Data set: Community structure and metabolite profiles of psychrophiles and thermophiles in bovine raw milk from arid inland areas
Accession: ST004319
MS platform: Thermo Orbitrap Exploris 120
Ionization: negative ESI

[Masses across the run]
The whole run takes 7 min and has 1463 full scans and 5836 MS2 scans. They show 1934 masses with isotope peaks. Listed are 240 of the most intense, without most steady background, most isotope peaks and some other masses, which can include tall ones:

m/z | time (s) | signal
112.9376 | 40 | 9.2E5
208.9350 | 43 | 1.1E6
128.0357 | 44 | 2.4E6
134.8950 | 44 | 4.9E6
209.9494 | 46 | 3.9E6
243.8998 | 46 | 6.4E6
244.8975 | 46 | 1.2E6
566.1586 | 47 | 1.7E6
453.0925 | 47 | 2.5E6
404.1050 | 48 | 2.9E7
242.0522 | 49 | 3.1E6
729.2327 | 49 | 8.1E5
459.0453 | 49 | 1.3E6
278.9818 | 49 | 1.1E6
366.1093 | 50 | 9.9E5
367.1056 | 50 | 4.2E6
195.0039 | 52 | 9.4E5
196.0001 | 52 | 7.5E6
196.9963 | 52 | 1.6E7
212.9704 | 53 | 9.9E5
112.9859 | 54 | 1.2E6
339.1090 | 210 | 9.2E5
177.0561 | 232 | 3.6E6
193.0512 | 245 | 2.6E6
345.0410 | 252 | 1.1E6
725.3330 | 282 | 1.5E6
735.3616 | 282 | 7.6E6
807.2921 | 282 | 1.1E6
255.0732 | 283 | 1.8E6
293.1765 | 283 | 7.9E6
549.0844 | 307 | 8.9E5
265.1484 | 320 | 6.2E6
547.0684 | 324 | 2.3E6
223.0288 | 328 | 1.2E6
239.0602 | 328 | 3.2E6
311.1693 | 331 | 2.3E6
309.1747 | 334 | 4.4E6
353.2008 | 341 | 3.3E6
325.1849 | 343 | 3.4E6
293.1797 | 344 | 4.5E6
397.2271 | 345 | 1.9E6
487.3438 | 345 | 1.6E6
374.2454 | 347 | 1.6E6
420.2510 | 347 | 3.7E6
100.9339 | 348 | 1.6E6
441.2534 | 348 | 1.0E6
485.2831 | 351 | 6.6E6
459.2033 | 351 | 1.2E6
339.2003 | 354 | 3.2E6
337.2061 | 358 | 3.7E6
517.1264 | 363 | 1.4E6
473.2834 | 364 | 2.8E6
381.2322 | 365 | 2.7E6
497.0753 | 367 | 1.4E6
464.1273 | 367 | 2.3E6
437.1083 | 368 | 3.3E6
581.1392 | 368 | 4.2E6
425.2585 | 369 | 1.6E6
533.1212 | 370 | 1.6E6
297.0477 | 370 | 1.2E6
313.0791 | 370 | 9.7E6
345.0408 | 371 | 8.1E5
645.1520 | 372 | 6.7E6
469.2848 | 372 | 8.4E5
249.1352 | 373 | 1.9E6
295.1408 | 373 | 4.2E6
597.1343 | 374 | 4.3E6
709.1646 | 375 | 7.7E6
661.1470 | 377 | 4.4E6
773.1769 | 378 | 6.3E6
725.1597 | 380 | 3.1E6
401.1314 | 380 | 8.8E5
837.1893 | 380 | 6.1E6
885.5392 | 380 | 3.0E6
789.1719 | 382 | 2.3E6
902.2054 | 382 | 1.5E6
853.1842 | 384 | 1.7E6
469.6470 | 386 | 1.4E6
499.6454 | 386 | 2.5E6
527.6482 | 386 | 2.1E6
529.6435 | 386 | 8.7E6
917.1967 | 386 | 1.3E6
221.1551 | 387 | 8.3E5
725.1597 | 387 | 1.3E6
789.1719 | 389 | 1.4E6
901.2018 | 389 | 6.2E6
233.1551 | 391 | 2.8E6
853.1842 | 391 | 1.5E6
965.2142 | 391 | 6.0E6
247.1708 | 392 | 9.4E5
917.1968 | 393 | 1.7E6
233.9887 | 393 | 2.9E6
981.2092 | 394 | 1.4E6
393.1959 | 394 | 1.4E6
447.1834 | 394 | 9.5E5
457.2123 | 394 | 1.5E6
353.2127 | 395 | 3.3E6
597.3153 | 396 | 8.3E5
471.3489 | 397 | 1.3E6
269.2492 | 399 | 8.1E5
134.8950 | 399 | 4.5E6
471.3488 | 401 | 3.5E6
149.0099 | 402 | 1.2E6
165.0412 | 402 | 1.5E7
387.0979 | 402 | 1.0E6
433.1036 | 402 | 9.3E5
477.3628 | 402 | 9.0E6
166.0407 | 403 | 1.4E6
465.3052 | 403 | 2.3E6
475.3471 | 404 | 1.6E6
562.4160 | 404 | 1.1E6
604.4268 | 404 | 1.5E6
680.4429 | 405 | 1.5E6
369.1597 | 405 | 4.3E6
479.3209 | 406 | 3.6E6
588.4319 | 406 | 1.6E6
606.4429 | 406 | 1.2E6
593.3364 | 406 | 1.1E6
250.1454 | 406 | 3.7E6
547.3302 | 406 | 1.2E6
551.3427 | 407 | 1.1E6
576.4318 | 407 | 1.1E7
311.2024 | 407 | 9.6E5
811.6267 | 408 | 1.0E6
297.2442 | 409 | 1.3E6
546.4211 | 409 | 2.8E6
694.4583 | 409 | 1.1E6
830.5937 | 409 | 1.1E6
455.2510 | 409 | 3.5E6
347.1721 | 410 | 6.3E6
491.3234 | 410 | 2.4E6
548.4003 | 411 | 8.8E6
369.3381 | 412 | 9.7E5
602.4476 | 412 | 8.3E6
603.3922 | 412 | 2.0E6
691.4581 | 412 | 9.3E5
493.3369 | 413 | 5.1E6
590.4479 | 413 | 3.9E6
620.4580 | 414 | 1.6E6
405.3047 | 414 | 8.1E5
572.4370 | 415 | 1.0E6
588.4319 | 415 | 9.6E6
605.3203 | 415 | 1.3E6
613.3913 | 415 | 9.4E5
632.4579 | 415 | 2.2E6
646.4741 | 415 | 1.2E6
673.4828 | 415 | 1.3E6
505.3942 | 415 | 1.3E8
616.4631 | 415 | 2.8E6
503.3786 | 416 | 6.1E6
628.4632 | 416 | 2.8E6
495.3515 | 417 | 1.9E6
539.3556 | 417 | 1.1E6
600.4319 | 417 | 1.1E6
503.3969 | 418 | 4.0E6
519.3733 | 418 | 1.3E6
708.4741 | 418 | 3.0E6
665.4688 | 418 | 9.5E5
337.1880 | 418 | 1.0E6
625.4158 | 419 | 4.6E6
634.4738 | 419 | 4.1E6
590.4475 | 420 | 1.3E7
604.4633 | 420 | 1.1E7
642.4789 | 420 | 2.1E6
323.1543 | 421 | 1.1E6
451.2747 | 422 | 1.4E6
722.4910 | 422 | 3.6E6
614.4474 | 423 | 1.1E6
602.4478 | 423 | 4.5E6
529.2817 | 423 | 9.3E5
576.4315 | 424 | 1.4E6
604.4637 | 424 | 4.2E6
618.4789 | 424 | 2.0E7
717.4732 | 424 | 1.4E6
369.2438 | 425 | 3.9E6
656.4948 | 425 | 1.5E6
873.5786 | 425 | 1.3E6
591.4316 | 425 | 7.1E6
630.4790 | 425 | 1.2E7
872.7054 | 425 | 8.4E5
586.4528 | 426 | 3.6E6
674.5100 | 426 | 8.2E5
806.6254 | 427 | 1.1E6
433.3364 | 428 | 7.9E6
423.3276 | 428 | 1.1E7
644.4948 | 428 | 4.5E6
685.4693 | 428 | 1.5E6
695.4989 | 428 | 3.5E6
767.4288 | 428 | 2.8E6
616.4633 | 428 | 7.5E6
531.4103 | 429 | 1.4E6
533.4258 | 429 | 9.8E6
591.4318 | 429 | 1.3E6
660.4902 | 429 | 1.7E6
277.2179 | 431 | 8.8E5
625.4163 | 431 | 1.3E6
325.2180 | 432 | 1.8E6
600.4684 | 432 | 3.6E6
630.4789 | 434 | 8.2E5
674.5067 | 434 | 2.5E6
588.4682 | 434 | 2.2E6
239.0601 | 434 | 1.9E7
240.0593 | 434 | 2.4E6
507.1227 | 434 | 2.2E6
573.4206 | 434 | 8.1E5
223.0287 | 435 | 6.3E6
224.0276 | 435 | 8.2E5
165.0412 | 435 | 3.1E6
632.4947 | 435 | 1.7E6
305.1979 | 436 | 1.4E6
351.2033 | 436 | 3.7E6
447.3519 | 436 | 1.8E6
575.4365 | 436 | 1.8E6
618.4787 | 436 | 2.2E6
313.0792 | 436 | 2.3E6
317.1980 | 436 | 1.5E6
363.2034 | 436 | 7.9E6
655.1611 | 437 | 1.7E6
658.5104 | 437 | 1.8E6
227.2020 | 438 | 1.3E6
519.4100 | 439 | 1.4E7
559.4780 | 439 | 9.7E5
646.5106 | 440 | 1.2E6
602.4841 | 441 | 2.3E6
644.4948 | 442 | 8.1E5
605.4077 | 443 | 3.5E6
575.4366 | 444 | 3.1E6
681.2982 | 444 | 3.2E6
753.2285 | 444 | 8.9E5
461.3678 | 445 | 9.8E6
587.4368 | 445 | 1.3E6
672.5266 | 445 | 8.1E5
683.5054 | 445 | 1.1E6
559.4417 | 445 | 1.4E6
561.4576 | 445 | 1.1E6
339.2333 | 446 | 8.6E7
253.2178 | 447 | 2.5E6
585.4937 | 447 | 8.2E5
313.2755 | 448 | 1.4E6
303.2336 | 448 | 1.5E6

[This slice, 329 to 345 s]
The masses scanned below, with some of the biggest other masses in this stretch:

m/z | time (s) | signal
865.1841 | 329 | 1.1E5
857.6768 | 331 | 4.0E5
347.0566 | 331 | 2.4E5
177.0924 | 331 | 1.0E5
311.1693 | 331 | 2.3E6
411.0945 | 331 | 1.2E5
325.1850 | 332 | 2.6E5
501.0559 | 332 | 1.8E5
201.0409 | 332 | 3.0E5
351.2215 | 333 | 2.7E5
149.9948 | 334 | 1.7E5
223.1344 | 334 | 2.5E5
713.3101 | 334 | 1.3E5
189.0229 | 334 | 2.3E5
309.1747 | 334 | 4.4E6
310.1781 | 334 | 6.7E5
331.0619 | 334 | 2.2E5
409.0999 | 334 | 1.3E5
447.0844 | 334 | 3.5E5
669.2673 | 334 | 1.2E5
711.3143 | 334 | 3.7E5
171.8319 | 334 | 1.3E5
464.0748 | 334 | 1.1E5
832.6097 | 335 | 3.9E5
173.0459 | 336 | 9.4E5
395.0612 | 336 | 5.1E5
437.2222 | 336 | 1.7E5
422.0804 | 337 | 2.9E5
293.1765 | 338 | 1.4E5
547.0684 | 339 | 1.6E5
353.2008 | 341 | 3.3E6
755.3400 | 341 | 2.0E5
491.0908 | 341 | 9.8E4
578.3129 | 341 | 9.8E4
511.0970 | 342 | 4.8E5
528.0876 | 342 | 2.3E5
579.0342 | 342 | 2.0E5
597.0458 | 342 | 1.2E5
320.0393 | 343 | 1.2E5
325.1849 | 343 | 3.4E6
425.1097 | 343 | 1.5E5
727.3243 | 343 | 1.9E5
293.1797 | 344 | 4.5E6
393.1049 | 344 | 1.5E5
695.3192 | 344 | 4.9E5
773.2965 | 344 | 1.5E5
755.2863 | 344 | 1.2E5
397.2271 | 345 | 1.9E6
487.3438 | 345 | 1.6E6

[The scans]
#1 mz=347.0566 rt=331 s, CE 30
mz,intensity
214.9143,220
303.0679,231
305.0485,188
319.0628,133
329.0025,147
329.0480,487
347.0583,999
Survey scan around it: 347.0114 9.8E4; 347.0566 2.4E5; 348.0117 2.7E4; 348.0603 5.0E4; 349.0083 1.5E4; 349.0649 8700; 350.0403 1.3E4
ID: Tentative composition C20H11O6-. This scan alone may not settle the call.

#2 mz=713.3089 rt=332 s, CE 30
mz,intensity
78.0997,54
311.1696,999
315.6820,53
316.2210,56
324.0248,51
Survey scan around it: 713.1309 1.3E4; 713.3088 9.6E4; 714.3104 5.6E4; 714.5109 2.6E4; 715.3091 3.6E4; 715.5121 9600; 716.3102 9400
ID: Formula candidates: C40H45N2O10- 0.11.

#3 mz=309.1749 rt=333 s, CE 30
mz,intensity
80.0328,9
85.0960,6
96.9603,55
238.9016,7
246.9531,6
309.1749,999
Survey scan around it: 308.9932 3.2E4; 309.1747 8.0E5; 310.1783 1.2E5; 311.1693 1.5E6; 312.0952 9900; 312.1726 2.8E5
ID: Tentative composition C14H29O5S-. (p = 0.51).
Possible structures for C14H30O5S [M-H]- (probability):
C12-ae1s (tentative), CCCCCCCCCCCCOCCOS(=O)(=O)O: 0.15
not listed: 0.85
Peak formulas, by exact mass:
96.9603 HO4S-
309.1749 precursor

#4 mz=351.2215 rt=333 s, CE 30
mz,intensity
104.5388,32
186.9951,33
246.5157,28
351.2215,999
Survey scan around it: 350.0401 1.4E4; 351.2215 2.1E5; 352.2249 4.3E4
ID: Tentative composition C17H35O5S-. This ion alone may not settle the call.

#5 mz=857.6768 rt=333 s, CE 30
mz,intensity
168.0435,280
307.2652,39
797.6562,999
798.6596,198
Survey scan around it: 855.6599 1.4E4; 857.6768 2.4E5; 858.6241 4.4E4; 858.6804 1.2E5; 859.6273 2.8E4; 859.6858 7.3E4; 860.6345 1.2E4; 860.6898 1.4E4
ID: sphingomyelin; SM 42:2;O2; C47H93N2O6P; [M+HCOO]-. Sum composition; the individual chains are not resolved.
Peak formulas, by exact mass:
168.0435 C4H11NO4P-
797.6562 C46H90N2O6P- (C2H4O2 lost)

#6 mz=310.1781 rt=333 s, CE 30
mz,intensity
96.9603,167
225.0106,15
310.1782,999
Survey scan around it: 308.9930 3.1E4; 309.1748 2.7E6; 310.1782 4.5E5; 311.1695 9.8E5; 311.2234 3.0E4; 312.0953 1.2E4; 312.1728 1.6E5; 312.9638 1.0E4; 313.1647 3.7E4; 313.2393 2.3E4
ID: Tentatively C12-ae1s (tentative), CCCCCCCCCCCCOCCOS(=O)(=O)O or a related isomer (C14H30O5S, [M-H]-). The selected precursor is its M+1 isotope peak. (p = 0.66)

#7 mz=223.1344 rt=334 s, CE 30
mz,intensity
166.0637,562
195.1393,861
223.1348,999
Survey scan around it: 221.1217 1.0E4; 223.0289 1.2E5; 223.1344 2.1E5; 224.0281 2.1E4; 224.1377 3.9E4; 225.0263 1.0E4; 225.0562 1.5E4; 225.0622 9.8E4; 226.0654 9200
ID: C13H19O3-; most likely C13H20O3 as [M-H]-. No structure assigned. (p = 0.99).
Peak formulas, by exact mass:
166.0637 C9H10O3-•
195.1393 C12H19O2- (CO lost)
223.1348 precursor

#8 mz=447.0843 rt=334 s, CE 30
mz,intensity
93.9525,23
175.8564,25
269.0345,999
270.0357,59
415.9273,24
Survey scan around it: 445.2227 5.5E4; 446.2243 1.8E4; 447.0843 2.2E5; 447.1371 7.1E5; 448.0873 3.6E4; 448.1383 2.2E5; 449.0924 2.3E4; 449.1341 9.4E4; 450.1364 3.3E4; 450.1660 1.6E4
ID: Formula candidates: C23H15N2O8- 0.43; C13H24N2O11PS- 0.11. The spectrum may be mixed.

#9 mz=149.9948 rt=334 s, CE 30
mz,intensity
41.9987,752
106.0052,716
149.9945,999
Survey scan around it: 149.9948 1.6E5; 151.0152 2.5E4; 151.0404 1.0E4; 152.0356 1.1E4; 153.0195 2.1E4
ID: C5N3O3-; most likely C5HN3O3 as [M-H]-. No structure assigned.

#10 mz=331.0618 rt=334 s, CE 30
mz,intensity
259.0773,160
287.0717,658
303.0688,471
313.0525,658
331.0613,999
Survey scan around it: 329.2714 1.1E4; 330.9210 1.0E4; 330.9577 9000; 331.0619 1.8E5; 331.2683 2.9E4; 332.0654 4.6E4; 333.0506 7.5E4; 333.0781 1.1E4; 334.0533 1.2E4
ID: C20H11O5-; most likely C20H12O5 as [M-H]-. No structure assigned. (p = 0.80).
Peak formulas, by exact mass:
259.0773 C18H11O2- (C2O3 lost)
287.0717 C19H11O3- (CO2 lost)
331.0613 precursor

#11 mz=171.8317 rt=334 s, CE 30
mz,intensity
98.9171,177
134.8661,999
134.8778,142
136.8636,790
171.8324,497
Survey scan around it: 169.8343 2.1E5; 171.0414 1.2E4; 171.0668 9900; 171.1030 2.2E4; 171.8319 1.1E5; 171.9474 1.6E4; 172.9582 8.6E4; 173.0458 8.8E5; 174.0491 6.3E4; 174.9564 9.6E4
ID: Likely inorganic or metal-containing ion. (p = 0.65)

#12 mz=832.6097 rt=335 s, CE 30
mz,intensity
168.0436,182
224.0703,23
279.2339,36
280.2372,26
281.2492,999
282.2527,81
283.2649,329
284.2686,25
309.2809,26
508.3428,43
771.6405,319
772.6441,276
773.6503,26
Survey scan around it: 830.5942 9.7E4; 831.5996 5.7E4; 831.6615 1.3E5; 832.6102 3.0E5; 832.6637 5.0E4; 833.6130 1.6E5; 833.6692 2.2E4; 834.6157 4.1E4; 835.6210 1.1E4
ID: [M+HCOO]- of PC 36:1, C44H86NO8P. (p = 0.98).
Peak formulas, by exact mass:
168.0436 C4H11NO4P-
281.2492 C18H33O2-
283.2649 C18H35O2-
508.3428 C25H51NO7P-

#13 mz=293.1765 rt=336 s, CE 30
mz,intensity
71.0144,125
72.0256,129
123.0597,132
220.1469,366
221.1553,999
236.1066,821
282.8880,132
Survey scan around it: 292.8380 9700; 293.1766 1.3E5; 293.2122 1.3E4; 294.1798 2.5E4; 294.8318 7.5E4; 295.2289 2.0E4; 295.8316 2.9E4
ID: Ion formula C17H25O4-; adduct and structure open. (p = 1.00).
Peak formulas, by exact mass:
71.0144 C3H3O2-
220.1469 C14H20O2-•
221.1553 C14H21O2- (C3H4O2 lost)
236.1066 C13H16O4-•

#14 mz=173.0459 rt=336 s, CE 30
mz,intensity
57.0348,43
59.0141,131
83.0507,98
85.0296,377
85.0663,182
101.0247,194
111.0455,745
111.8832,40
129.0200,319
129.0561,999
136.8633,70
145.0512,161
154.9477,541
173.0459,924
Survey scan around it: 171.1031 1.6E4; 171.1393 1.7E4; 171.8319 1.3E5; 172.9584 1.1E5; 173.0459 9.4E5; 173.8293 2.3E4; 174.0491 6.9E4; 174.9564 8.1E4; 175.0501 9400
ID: C7H9O5-; most likely C7H10O5 as [M-H]-. No structure assigned. (p = 0.99).
Possible structures for C7H10O5 [M-H]- (probability):
2-Oxoheptanedioic acid, O=C(O)CCCCC(=O)C(=O)O: 0.30
C=C(C(=O)O)C(O)CCC(=O)O (in silico): 0.05
2-(2-oxoethyl)pentanedioic acid, O=CCC(CCC(=O)O)C(=O)O: 0.04
O=C(O)CCC1OC(=O)CC1O (in silico): 0.03
not listed: 0.58
Peak formulas, by exact mass:
57.0348 C3H5O- (C4H4O4 lost)
59.0141 C2H3O2- (C5H6O3 lost)
83.0507 C5H7O- (C2H2O4 lost)
85.0296 C4H5O2- (C3H4O3 lost)
85.0663 C5H9O- (C2O4 lost)
101.0247 C4H5O3- (C3H4O2 lost)
111.0455 C6H7O2- (CH2O3 lost)
129.0200 C5H5O4- (C2H4O lost)
129.0561 C6H9O3- (CO2 lost)
145.0512 C6H9O4- (CO lost)
173.0459 precursor

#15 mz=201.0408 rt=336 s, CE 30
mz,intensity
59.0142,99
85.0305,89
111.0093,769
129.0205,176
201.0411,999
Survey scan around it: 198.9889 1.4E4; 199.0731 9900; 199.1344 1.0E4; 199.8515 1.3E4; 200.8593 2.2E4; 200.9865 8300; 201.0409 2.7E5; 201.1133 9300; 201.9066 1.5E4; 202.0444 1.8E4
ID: Ion formula C8H9O6-; adduct and structure open. (p = 0.99).
Possible structures for C8H10O6 [M-H]- (probability):
3-ethoxycarbonylpent-2-enedioic acid, CCOC(=O)C(=CC(=O)O)CC(=O)O: 0.17
not listed: 0.83
Peak formulas, by exact mass:
59.0142 C2H3O2- (C6H6O4 lost)
85.0305 C4H5O2- (C4H4O4 lost)
111.0093 C5H3O3- (C3H6O3 lost)
129.0205 C5H5O4- (C3H4O2 lost)
201.0411 precursor

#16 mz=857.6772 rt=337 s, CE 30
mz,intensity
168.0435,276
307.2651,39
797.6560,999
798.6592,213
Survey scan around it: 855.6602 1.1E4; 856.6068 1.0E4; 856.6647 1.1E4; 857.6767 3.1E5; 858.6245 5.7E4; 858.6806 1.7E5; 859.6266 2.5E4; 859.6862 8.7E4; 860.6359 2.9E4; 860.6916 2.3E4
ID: [M+HCOO]- of SM 42:2;O2, C47H93N2O6P (rule-based lipid annotation). Sum composition; the individual chains are not resolved.
Peak formulas, by exact mass:
168.0435 C4H11NO4P-
797.6560 C46H90N2O6P- (C2H4O2 lost)

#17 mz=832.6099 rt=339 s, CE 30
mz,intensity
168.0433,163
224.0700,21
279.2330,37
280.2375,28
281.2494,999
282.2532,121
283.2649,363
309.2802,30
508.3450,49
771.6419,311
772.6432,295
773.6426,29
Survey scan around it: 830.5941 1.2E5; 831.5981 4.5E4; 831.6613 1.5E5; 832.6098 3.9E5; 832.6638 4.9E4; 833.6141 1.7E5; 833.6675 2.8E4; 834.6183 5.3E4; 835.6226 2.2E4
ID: [M+HCOO]- of PC 36:1, C44H86NO8P. (p = 0.98).
Peak formulas, by exact mass:
168.0433 C4H11NO4P-
281.2494 C18H33O2-
283.2649 C18H35O2-

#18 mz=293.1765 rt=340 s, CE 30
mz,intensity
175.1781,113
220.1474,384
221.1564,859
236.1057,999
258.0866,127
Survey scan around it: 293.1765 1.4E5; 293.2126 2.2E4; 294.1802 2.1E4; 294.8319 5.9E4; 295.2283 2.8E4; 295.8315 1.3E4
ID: Ion formula C17H25O4-; adduct and structure open. (p = 1.00). Likely class: Prenol lipids.
Peak formulas, by exact mass:
220.1474 C14H20O2-•
236.1057 C13H16O4-•

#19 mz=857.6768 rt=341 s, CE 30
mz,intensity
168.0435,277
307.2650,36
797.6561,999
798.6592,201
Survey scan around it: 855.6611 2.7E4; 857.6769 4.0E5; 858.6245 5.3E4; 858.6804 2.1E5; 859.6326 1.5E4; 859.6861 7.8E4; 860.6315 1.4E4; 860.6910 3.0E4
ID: Level 3: SM 42:2;O2 | C47H93N2O6P | [M+HCOO]-.
Peak formulas, by exact mass:
168.0435 C4H11NO4P-
797.6561 C46H90N2O6P- (C2H4O2 lost)

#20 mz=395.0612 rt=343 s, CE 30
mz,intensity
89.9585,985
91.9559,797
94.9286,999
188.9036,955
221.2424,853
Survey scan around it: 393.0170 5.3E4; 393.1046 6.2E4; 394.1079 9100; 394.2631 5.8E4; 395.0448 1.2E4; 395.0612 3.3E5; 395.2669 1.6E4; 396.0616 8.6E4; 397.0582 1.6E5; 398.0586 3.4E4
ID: Likely inorganic or metal-containing ion. (p = 0.65)

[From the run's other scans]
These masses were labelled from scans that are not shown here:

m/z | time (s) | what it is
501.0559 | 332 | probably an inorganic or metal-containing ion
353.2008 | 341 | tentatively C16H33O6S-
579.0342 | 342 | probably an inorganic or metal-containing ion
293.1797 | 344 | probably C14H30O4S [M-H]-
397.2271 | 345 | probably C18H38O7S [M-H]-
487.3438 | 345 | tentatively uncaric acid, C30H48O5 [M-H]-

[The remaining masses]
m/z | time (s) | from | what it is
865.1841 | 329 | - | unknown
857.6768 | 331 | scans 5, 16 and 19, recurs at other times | SM 42:2;O2, C47H93N2O6P [M+HCOO]- (perhaps background, or a peak's tail)
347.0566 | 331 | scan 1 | tentatively C20H11O6-
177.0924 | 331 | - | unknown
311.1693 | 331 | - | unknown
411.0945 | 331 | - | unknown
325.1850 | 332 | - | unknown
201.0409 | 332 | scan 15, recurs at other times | C8H9O6- (perhaps background, or a peak's tail)
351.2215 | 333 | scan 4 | tentatively C17H35O5S-
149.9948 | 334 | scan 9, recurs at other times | probably C5HN3O3 [M-H]- (perhaps background, or a peak's tail)
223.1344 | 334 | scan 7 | probably C13H20O3 [M-H]-
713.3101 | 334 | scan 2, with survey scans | probably an isotope peak of 711.3143
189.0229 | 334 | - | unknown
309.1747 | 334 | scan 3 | tentatively C14H29O5S-
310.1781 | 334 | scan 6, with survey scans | probably an isotope peak of 309.1747
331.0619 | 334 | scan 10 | probably C20H12O5 [M-H]-
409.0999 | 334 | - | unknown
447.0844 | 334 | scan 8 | unknown
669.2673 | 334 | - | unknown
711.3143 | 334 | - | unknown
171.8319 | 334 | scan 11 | probably an inorganic or metal-containing ion
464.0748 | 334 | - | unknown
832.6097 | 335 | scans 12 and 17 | PC 36:1, C44H86NO8P [M+HCOO]-
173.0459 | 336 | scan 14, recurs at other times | probably C7H10O5 [M-H]- (perhaps background, or a peak's tail)
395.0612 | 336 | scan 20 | probably an inorganic or metal-containing ion
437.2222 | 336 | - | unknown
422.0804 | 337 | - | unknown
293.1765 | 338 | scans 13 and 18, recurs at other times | C17H25O4- (perhaps background, or a peak's tail)
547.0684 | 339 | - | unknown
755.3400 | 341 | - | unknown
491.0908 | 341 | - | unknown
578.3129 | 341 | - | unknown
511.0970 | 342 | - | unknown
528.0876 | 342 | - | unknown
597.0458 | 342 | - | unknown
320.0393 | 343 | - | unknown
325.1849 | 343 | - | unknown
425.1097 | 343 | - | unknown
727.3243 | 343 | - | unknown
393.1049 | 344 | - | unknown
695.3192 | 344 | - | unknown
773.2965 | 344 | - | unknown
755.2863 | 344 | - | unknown